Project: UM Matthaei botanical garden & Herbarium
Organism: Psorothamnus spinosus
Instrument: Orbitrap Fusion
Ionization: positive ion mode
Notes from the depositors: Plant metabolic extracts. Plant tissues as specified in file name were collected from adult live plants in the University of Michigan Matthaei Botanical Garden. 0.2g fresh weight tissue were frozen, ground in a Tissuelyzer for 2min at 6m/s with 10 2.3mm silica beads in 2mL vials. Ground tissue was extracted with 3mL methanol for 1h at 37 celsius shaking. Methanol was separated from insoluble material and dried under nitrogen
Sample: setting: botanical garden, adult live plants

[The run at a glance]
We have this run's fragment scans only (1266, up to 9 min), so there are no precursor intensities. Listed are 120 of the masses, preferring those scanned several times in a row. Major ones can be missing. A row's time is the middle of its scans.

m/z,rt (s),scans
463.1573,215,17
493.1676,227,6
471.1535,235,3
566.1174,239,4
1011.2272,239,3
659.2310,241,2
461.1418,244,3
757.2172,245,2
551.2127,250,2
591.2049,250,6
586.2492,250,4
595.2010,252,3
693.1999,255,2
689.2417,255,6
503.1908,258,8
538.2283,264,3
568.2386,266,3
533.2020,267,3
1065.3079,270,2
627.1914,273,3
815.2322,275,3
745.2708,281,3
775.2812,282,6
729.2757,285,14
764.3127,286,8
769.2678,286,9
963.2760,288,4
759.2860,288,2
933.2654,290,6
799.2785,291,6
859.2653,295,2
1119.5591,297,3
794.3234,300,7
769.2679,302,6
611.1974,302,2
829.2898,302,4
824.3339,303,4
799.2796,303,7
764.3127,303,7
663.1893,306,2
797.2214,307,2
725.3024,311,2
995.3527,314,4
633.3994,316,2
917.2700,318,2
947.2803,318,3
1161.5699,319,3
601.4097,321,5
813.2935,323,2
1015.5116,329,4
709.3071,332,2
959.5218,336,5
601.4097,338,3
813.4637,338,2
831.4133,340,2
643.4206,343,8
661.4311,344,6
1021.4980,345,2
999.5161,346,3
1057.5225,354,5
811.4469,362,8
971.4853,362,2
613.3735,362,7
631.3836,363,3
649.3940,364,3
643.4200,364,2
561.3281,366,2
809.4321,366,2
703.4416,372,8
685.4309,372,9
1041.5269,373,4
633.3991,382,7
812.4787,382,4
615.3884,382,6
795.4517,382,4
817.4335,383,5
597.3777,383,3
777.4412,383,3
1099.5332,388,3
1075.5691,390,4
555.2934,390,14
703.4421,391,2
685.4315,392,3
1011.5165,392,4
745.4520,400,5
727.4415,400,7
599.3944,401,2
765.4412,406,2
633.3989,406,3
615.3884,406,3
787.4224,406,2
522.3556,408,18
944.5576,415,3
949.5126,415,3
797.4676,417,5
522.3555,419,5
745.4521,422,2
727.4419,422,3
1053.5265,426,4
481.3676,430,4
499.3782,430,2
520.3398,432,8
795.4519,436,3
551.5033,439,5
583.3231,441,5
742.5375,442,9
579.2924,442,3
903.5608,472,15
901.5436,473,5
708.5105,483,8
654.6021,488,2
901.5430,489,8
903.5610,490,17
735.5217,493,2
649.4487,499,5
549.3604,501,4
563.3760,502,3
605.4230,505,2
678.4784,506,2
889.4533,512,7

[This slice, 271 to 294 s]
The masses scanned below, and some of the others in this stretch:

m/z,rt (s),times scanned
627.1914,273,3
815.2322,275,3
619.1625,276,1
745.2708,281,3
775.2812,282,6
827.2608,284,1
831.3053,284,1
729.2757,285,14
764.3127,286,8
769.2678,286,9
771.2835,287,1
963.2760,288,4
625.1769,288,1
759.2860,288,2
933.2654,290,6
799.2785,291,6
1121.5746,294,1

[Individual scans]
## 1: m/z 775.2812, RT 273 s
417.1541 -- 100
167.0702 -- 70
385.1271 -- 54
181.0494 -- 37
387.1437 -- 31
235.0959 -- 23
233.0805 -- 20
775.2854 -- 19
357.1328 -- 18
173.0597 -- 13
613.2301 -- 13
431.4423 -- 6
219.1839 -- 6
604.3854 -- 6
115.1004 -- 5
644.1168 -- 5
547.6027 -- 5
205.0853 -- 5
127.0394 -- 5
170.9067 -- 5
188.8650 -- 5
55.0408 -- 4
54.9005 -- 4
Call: Composition C38H47O17+; not identified further. Likely class: Lignan glycosides.
Assigned peaks: 775.2854 = C38H47O17+ (precursor); 613.2301 = C32H37O12+; 417.1541 = C22H25O8+; 387.1437 = C21H23O7+; 385.1271 = C21H21O7+; 357.1328 = C20H21O6+; 235.0959 = C13H15O4+; 233.0805 = C13H13O4+; 205.0853 = C12H13O3+; 181.0494 = C9H9O4+; 173.0597 = C11H9O2+; 167.0702 = C9H11O3+; 127.0394 = C6H7O3+

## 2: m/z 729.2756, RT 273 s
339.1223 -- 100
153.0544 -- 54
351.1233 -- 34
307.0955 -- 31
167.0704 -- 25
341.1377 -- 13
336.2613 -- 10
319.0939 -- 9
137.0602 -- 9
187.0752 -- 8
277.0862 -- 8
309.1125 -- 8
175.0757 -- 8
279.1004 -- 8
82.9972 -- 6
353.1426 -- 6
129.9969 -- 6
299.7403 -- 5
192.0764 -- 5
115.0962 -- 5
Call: Composition C37H45O15+; not identified further.
Assigned peaks: 351.1233 = C21H19O5+; 341.1377 = C20H21O5+; 339.1223 = C20H19O5+; 309.1125 = C19H17O4+; 307.0955 = C19H15O4+; 279.1004 = C18H15O3+; 277.0862 = C18H13O3+; 187.0752 = C12H11O2+; 175.0757 = C11H11O2+; 167.0704 = C9H11O3+; 153.0544 = C8H9O3+; 137.0602 = C8H9O2+

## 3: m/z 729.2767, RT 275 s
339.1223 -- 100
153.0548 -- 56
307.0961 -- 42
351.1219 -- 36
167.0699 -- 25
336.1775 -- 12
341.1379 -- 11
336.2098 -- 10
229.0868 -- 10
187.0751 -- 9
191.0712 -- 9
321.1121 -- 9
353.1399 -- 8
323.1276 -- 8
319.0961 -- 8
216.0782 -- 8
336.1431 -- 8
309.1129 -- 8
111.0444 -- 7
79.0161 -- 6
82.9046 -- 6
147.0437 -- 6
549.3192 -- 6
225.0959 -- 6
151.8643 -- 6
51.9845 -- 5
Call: Composition C37H45O15+; not identified further.
Assigned peaks: 353.1399 = C21H21O5+; 351.1219 = C21H19O5+; 341.1379 = C20H21O5+; 339.1223 = C20H19O5+; 336.2098 = C23H28O2+•; 323.1276 = C20H19O4+; 321.1121 = C20H17O4+; 319.0961 = C20H15O4+; 309.1129 = C19H17O4+; 307.0961 = C19H15O4+; 229.0868 = C14H13O3+; 191.0712 = C11H11O3+; 187.0751 = C12H11O2+; 167.0699 = C9H11O3+; 153.0548 = C8H9O3+; 147.0437 = C9H7O2+; 111.0444 = C6H7O2+

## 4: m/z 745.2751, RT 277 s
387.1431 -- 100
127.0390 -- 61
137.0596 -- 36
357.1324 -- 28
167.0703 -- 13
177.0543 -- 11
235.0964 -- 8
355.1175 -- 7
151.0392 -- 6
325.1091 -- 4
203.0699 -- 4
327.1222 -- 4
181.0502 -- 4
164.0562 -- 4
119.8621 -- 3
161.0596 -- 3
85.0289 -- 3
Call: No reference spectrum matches. Tentative formulas, best first: C30H49O21+ 0.88. Top candidate: [M+H]+ of C30H48O21. Under C30H49O21+: fragments: 387.1431 C21H23O7+, 357.1324 C20H21O6+, 355.1175 C20H19O6+, 325.1091 C19H17O5+, 235.0964 C13H15O4+, 177.0543 C10H9O3+, 167.0703 C9H11O3+, 151.0392 C8H7O3+, 137.0596 C8H9O2+, 127.0390 C6H7O3+.

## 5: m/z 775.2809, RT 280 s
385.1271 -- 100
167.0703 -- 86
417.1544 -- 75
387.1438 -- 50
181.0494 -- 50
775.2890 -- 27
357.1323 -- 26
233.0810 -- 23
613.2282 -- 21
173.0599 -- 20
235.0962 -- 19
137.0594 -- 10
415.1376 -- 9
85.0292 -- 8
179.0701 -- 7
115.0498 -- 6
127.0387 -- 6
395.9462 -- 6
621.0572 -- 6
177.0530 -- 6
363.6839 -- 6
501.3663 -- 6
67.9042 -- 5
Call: Composition C38H47O17+; not identified further. Likely class: Lignan glycosides.
Assigned peaks: 775.2890 = C38H47O17+ (precursor); 613.2282 = C32H37O12+; 417.1544 = C22H25O8+; 415.1376 = C22H23O8+; 387.1438 = C21H23O7+; 385.1271 = C21H21O7+; 357.1323 = C20H21O6+; 235.0962 = C13H15O4+; 233.0810 = C13H13O4+; 181.0494 = C9H9O4+; 179.0701 = C10H11O3+; 173.0599 = C11H9O2+; 167.0703 = C9H11O3+; 137.0594 = C8H9O2+; 127.0387 = C6H7O3+; 85.0292 = C4H5O2+

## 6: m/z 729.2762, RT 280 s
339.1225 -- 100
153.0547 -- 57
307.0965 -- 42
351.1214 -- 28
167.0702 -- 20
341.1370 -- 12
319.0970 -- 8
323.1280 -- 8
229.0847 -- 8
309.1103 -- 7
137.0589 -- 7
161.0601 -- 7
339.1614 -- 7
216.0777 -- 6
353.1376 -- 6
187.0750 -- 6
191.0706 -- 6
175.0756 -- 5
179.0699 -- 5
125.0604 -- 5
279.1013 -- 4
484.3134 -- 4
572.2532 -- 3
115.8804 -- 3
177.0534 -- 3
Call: Composition C37H45O15+; not identified further.
Assigned peaks: 353.1376 = C21H21O5+; 351.1214 = C21H19O5+; 341.1370 = C20H21O5+; 339.1225 = C20H19O5+; 323.1280 = C20H19O4+; 319.0970 = C20H15O4+; 307.0965 = C19H15O4+; 279.1013 = C18H15O3+; 191.0706 = C11H11O3+; 187.0750 = C12H11O2+; 179.0699 = C10H11O3+; 175.0756 = C11H11O2+; 167.0702 = C9H11O3+; 161.0601 = C10H9O2+; 153.0547 = C8H9O3+; 137.0589 = C8H9O2+; 125.0604 = C7H9O2+

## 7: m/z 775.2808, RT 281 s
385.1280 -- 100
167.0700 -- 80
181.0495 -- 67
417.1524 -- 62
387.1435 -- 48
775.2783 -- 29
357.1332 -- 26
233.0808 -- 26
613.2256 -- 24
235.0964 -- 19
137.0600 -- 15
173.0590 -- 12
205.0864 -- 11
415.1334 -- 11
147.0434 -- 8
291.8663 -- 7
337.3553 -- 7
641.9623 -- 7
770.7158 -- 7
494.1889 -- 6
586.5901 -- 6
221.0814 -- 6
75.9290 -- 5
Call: Composition C38H47O17+; not identified further. Likely class: Lignan glycosides.
Assigned peaks: 775.2783 = C38H47O17+ (precursor); 613.2256 = C32H37O12+; 415.1334 = C29H19O3+; 387.1435 = C21H23O7+; 385.1280 = C21H21O7+; 357.1332 = C20H21O6+; 235.0964 = C13H15O4+; 233.0808 = C13H13O4+; 221.0814 = C12H13O4+; 205.0864 = C12H13O3+; 181.0495 = C9H9O4+; 173.0590 = C11H9O2+; 167.0700 = C9H11O3+; 147.0434 = C9H7O2+; 137.0600 = C8H9O2+

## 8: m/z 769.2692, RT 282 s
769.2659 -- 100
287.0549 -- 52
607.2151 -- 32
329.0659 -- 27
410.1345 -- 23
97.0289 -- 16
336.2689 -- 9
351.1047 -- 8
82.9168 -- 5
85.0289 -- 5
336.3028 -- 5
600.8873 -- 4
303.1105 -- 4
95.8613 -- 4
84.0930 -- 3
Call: Likely formula C37H46O16 ([M+Na]+, ion C37H46NaO16+). This scan alone may not settle the call.
Assigned peaks: 769.2659 = C37H46NaO16+ (precursor); 607.2151 = C31H36NaO11+; 351.1047 = C15H20NaO8+; 329.0659 = C17H13O7+; 287.0549 = C15H11O6+; 97.0289 = C5H5O2+; 85.0289 = C4H5O2+

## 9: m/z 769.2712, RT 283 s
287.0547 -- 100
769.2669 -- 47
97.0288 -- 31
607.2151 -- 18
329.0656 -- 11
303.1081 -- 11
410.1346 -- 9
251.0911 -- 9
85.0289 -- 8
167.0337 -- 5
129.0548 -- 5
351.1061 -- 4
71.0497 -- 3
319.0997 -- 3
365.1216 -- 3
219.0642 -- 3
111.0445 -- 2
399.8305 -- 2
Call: Likely formula C37H46O16 ([M+Na]+, ion C37H46NaO16+). This scan alone may not settle the call.
Assigned peaks: 769.2669 = C37H46NaO16+ (precursor); 607.2151 = C31H36NaO11+; 329.0656 = C17H13O7+; 303.1081 = C13H19O8+; 287.0547 = C15H11O6+; 251.0911 = C13H15O5+; 167.0337 = C8H7O4+; 129.0548 = C6H9O3+; 97.0288 = C5H5O2+; 85.0289 = C4H5O2+

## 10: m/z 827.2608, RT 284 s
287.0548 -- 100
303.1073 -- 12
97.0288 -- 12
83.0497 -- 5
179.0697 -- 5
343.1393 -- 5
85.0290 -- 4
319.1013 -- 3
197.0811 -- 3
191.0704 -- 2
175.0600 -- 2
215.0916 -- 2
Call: Tentative composition C37H47O21+.
Assigned peaks: 343.1393 = C16H23O8+; 303.1073 = C13H19O8+; 287.0548 = C15H11O6+; 179.0697 = C10H11O3+; 97.0288 = C5H5O2+; 83.0497 = C5H7O+

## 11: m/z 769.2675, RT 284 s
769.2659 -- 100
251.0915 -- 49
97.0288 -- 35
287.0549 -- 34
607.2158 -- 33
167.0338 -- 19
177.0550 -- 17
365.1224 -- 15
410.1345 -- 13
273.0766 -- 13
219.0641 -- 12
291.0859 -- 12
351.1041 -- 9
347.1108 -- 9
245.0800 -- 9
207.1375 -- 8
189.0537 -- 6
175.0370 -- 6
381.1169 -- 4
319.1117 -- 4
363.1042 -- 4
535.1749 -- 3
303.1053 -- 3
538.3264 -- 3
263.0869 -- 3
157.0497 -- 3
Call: Likely formula C37H46O16 ([M+Na]+, ion C37H46NaO16+). This scan alone may not settle the call.
Assigned peaks: 769.2659 = C37H46NaO16+ (precursor); 607.2158 = C31H36NaO11+; 363.1042 = C16H20NaO8+; 351.1041 = C15H20NaO8+; 347.1108 = C16H20NaO7+; 319.1117 = C24H15O+; 303.1053 = C11H20NaO8+; 291.0859 = C15H15O6+; 287.0549 = C15H11O6+; 273.0766 = C15H13O5+; 263.0869 = C21H11+; 251.0915 = C13H15O5+; 245.0800 = C14H13O4+; 219.0641 = C10H12NaO4+; 207.1375 = C13H19O2+; 177.0550 = C10H9O3+; 175.0370 = C8H8NaO3+; 167.0338 = C8H7O4+; 157.0497 = C7H9O4+; 97.0288 = C5H5O2+

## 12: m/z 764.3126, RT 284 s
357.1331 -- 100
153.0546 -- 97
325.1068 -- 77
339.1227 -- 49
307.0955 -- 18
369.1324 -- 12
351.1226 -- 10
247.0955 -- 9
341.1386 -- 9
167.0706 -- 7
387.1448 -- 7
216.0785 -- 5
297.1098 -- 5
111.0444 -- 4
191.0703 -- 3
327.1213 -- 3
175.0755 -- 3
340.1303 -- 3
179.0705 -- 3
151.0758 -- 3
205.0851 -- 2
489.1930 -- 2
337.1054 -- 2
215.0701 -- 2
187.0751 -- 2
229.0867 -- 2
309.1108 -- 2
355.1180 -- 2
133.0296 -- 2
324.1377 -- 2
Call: Elutes with scan 8, and together they fit one molecule, C37H46O16, as [M+Na]+ there and [M+NH4]+ here. [M+NH4]+ of C37H46O16; a weak lead is COc1cc(C(O)C(CO)Oc2c(OC)cc(C3Oc4c(OC)cc(C=CCO)cc4C3COC3OC(CO)C(O)C(O)C3O)cc2OC)ccc1O or something close to it. Likely class: 2-arylbenzofuran flavonoids.
Possible structures for C37H46O16 [M+NH4]+ (probability): COc1cc(C(O)C(CO)Oc2c(OC)cc(C3Oc4c(OC)cc(C=CCO)cc4C3COC3OC(CO)C(O)C(O)C3O)cc2OC)ccc1O: 13%; COc1cc(C(O)C(CO)Oc2c(OC)cc(C3Oc4c(OC)cc(C=CCO)cc4C3CO)cc2OC)ccc1OC1OC(CO)C(O)C(O)C1O (in silico): 3%; none of these: 84%
Assigned peaks: 387.1448 = C21H23O7+; 369.1324 = C21H21O6+; 357.1331 = C20H21O6+; 351.1226 = C21H19O5+; 341.1386 = C20H21O5+; 339.1227 = C20H19O5+; 325.1068 = C19H17O5+; 307.0955 = C19H15O4+; 247.0955 = C14H15O4+; 167.0706 = C9H11O3+; 153.0546 = C8H9O3+; 111.0444 = C6H7O2+

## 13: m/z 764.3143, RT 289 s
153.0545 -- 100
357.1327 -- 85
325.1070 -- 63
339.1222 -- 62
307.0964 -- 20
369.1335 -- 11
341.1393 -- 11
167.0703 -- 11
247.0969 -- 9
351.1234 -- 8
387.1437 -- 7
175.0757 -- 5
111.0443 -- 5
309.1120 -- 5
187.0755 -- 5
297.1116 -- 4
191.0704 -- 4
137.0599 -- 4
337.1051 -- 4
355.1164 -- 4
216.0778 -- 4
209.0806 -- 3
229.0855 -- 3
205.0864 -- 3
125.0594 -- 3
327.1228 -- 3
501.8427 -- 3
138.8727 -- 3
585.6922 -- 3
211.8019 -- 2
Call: Appears at about the same time as scan 8, and the two masses fit one molecule, C37H46O16, as [M+Na]+ there and [M+NH4]+ here. [M+NH4]+ of C37H46O16; a weak lead is COc1cc(C(O)C(CO)Oc2c(OC)cc(C3Oc4c(OC)cc(C=CCO)cc4C3COC3OC(CO)C(O)C(O)C3O)cc2OC)ccc1O or something close to it. Likely class: 2-arylbenzofuran flavonoids.
Possible structures for C37H46O16 [M+NH4]+ (probability): COc1cc(C(O)C(CO)Oc2c(OC)cc(C3Oc4c(OC)cc(C=CCO)cc4C3COC3OC(CO)C(O)C(O)C3O)cc2OC)ccc1O: 13%; COc1cc(C(O)C(CO)Oc2c(OC)cc(C3Oc4c(OC)cc(C=CCO)cc4C3CO)cc2OC)ccc1OC1OC(CO)C(O)C(O)C1O (in silico): 3%; none of these: 84%
Assigned peaks: 387.1437 = C21H23O7+; 369.1335 = C21H21O6+; 357.1327 = C20H21O6+; 355.1164 = C20H19O6+; 351.1234 = C21H19O5+; 341.1393 = C20H21O5+; 339.1222 = C20H19O5+; 325.1070 = C19H17O5+; 309.1120 = C19H17O4+; 307.0964 = C19H15O4+; 297.1116 = C18H17O4+; 247.0969 = C14H15O4+; 191.0704 = C11H11O3+; 187.0755 = C12H11O2+; 175.0757 = C11H11O2+; 167.0703 = C9H11O3+; 153.0545 = C8H9O3+; 137.0599 = C8H9O2+; 111.0443 = C6H7O2+

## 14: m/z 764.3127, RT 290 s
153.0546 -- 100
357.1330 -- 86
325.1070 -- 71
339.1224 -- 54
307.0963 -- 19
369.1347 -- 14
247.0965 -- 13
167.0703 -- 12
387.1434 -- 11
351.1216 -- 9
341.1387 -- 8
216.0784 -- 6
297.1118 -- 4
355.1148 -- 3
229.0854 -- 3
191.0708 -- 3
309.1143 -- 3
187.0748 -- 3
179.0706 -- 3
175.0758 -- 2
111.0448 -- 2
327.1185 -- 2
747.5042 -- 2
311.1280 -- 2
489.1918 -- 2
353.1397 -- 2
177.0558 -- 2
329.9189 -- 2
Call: Elutes with scan 8, and the two masses fit one molecule, C37H46O16, as [M+Na]+ there and [M+NH4]+ here. [M+NH4]+ of C37H46O16; a weak lead is COc1cc(C(O)C(CO)Oc2c(OC)cc(C3Oc4c(OC)cc(C=CCO)cc4C3COC3OC(CO)C(O)C(O)C3O)cc2OC)ccc1O or something close to it. Likely class: 2-arylbenzofuran flavonoids.
Possible structures for C37H46O16 [M+NH4]+ (probability): COc1cc(C(O)C(CO)Oc2c(OC)cc(C3Oc4c(OC)cc(C=CCO)cc4C3COC3OC(CO)C(O)C(O)C3O)cc2OC)ccc1O: 13%; COc1cc(C(O)C(CO)Oc2c(OC)cc(C3Oc4c(OC)cc(C=CCO)cc4C3CO)cc2OC)ccc1OC1OC(CO)C(O)C(O)C1O (in silico): 3%; none of these: 84%
Assigned peaks: 387.1434 = C21H23O7+; 369.1347 = C21H21O6+; 357.1330 = C20H21O6+; 351.1216 = C21H19O5+; 341.1387 = C20H21O5+; 339.1224 = C20H19O5+; 325.1070 = C19H17O5+; 307.0963 = C19H15O4+; 247.0965 = C14H15O4+; 167.0703 = C9H11O3+; 153.0546 = C8H9O3+

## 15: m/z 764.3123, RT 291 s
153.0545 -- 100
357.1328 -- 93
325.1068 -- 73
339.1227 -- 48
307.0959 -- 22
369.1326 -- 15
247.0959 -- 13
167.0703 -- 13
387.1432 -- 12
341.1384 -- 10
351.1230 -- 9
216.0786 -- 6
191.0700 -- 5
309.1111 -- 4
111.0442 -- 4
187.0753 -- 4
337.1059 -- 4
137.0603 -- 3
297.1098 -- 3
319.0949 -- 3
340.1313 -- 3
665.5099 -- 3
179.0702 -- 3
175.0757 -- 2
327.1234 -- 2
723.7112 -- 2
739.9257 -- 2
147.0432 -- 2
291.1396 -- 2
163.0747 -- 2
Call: Elutes with scan 8, and the two masses fit one molecule, C37H46O16, as [M+Na]+ there and [M+NH4]+ here. [M+NH4]+ of C37H46O16; a weak lead is COc1cc(C(O)C(CO)Oc2c(OC)cc(C3Oc4c(OC)cc(C=CCO)cc4C3COC3OC(CO)C(O)C(O)C3O)cc2OC)ccc1O or something close to it. Likely class: 2-arylbenzofuran flavonoids.
Possible structures for C37H46O16 [M+NH4]+ (probability): COc1cc(C(O)C(CO)Oc2c(OC)cc(C3Oc4c(OC)cc(C=CCO)cc4C3COC3OC(CO)C(O)C(O)C3O)cc2OC)ccc1O: 13%; COc1cc(C(O)C(CO)Oc2c(OC)cc(C3Oc4c(OC)cc(C=CCO)cc4C3CO)cc2OC)ccc1OC1OC(CO)C(O)C(O)C1O (in silico): 3%; none of these: 84%
Assigned peaks: 387.1432 = C21H23O7+; 369.1326 = C21H21O6+; 357.1328 = C20H21O6+; 351.1230 = C21H19O5+; 341.1384 = C20H21O5+; 339.1227 = C20H19O5+; 325.1068 = C19H17O5+; 309.1111 = C19H17O4+; 307.0959 = C19H15O4+; 247.0959 = C14H15O4+; 191.0700 = C11H11O3+; 187.0753 = C12H11O2+; 167.0703 = C9H11O3+; 153.0545 = C8H9O3+; 111.0442 = C6H7O2+

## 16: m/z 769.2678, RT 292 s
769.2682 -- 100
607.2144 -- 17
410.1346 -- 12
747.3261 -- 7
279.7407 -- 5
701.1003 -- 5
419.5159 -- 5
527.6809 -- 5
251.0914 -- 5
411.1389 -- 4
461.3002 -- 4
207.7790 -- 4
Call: Elutes with scan 12, and together they fit one molecule, C37H46O16, as [M+NH4]+ there and [M+Na]+ here. That would make the ion C37H46NaO16+.
Assigned peaks: 769.2682 = C37H46NaO16+ (precursor); 607.2144 = C31H36NaO11+; 251.0914 = C13H15O5+

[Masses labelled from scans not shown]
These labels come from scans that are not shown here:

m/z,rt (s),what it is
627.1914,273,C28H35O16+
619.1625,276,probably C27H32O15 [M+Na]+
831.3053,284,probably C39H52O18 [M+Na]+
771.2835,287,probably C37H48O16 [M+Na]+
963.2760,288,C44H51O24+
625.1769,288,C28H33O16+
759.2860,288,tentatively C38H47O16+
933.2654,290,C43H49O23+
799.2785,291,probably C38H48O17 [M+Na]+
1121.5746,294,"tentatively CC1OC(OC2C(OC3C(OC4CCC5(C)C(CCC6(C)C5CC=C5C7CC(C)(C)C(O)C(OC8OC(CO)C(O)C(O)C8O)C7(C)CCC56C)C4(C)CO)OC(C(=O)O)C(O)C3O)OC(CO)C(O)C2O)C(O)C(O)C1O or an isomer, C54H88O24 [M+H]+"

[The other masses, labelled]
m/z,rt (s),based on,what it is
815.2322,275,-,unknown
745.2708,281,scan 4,unknown
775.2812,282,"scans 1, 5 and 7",C38H47O17+
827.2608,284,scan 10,tentatively C37H47O21+
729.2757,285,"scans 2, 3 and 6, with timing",probably [M+H-H2O]+ of the molecule that gives 764.3127 (C37H46O16)
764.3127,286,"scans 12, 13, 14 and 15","tentatively COc1cc(C(O)C(CO)Oc2c(OC)cc(C3Oc4c(OC)cc(C=CCO)cc4C3COC3OC(CO)C(O)C(O)C3O)cc2OC)ccc1O or an isomer, C37H46O16 [M+NH4]+"
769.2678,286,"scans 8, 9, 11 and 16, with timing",probably [M+Na]+ of the molecule that gives 764.3127 (C37H46O16)

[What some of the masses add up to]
- At 286 s, 3 masses probably come from one molecule, tentatively COc1cc(C(O)C(CO)Oc2c(OC)cc(C3Oc4c(OC)cc(C=CCO)cc4C3COC3OC(CO)C(O)C(O)C3O)cc2OC)ccc1O or an isomer (C37H46O16): 764.3127 [M+NH4]+, 769.2678 [M+Na]+ and 729.2757 [M+H-H2O]+.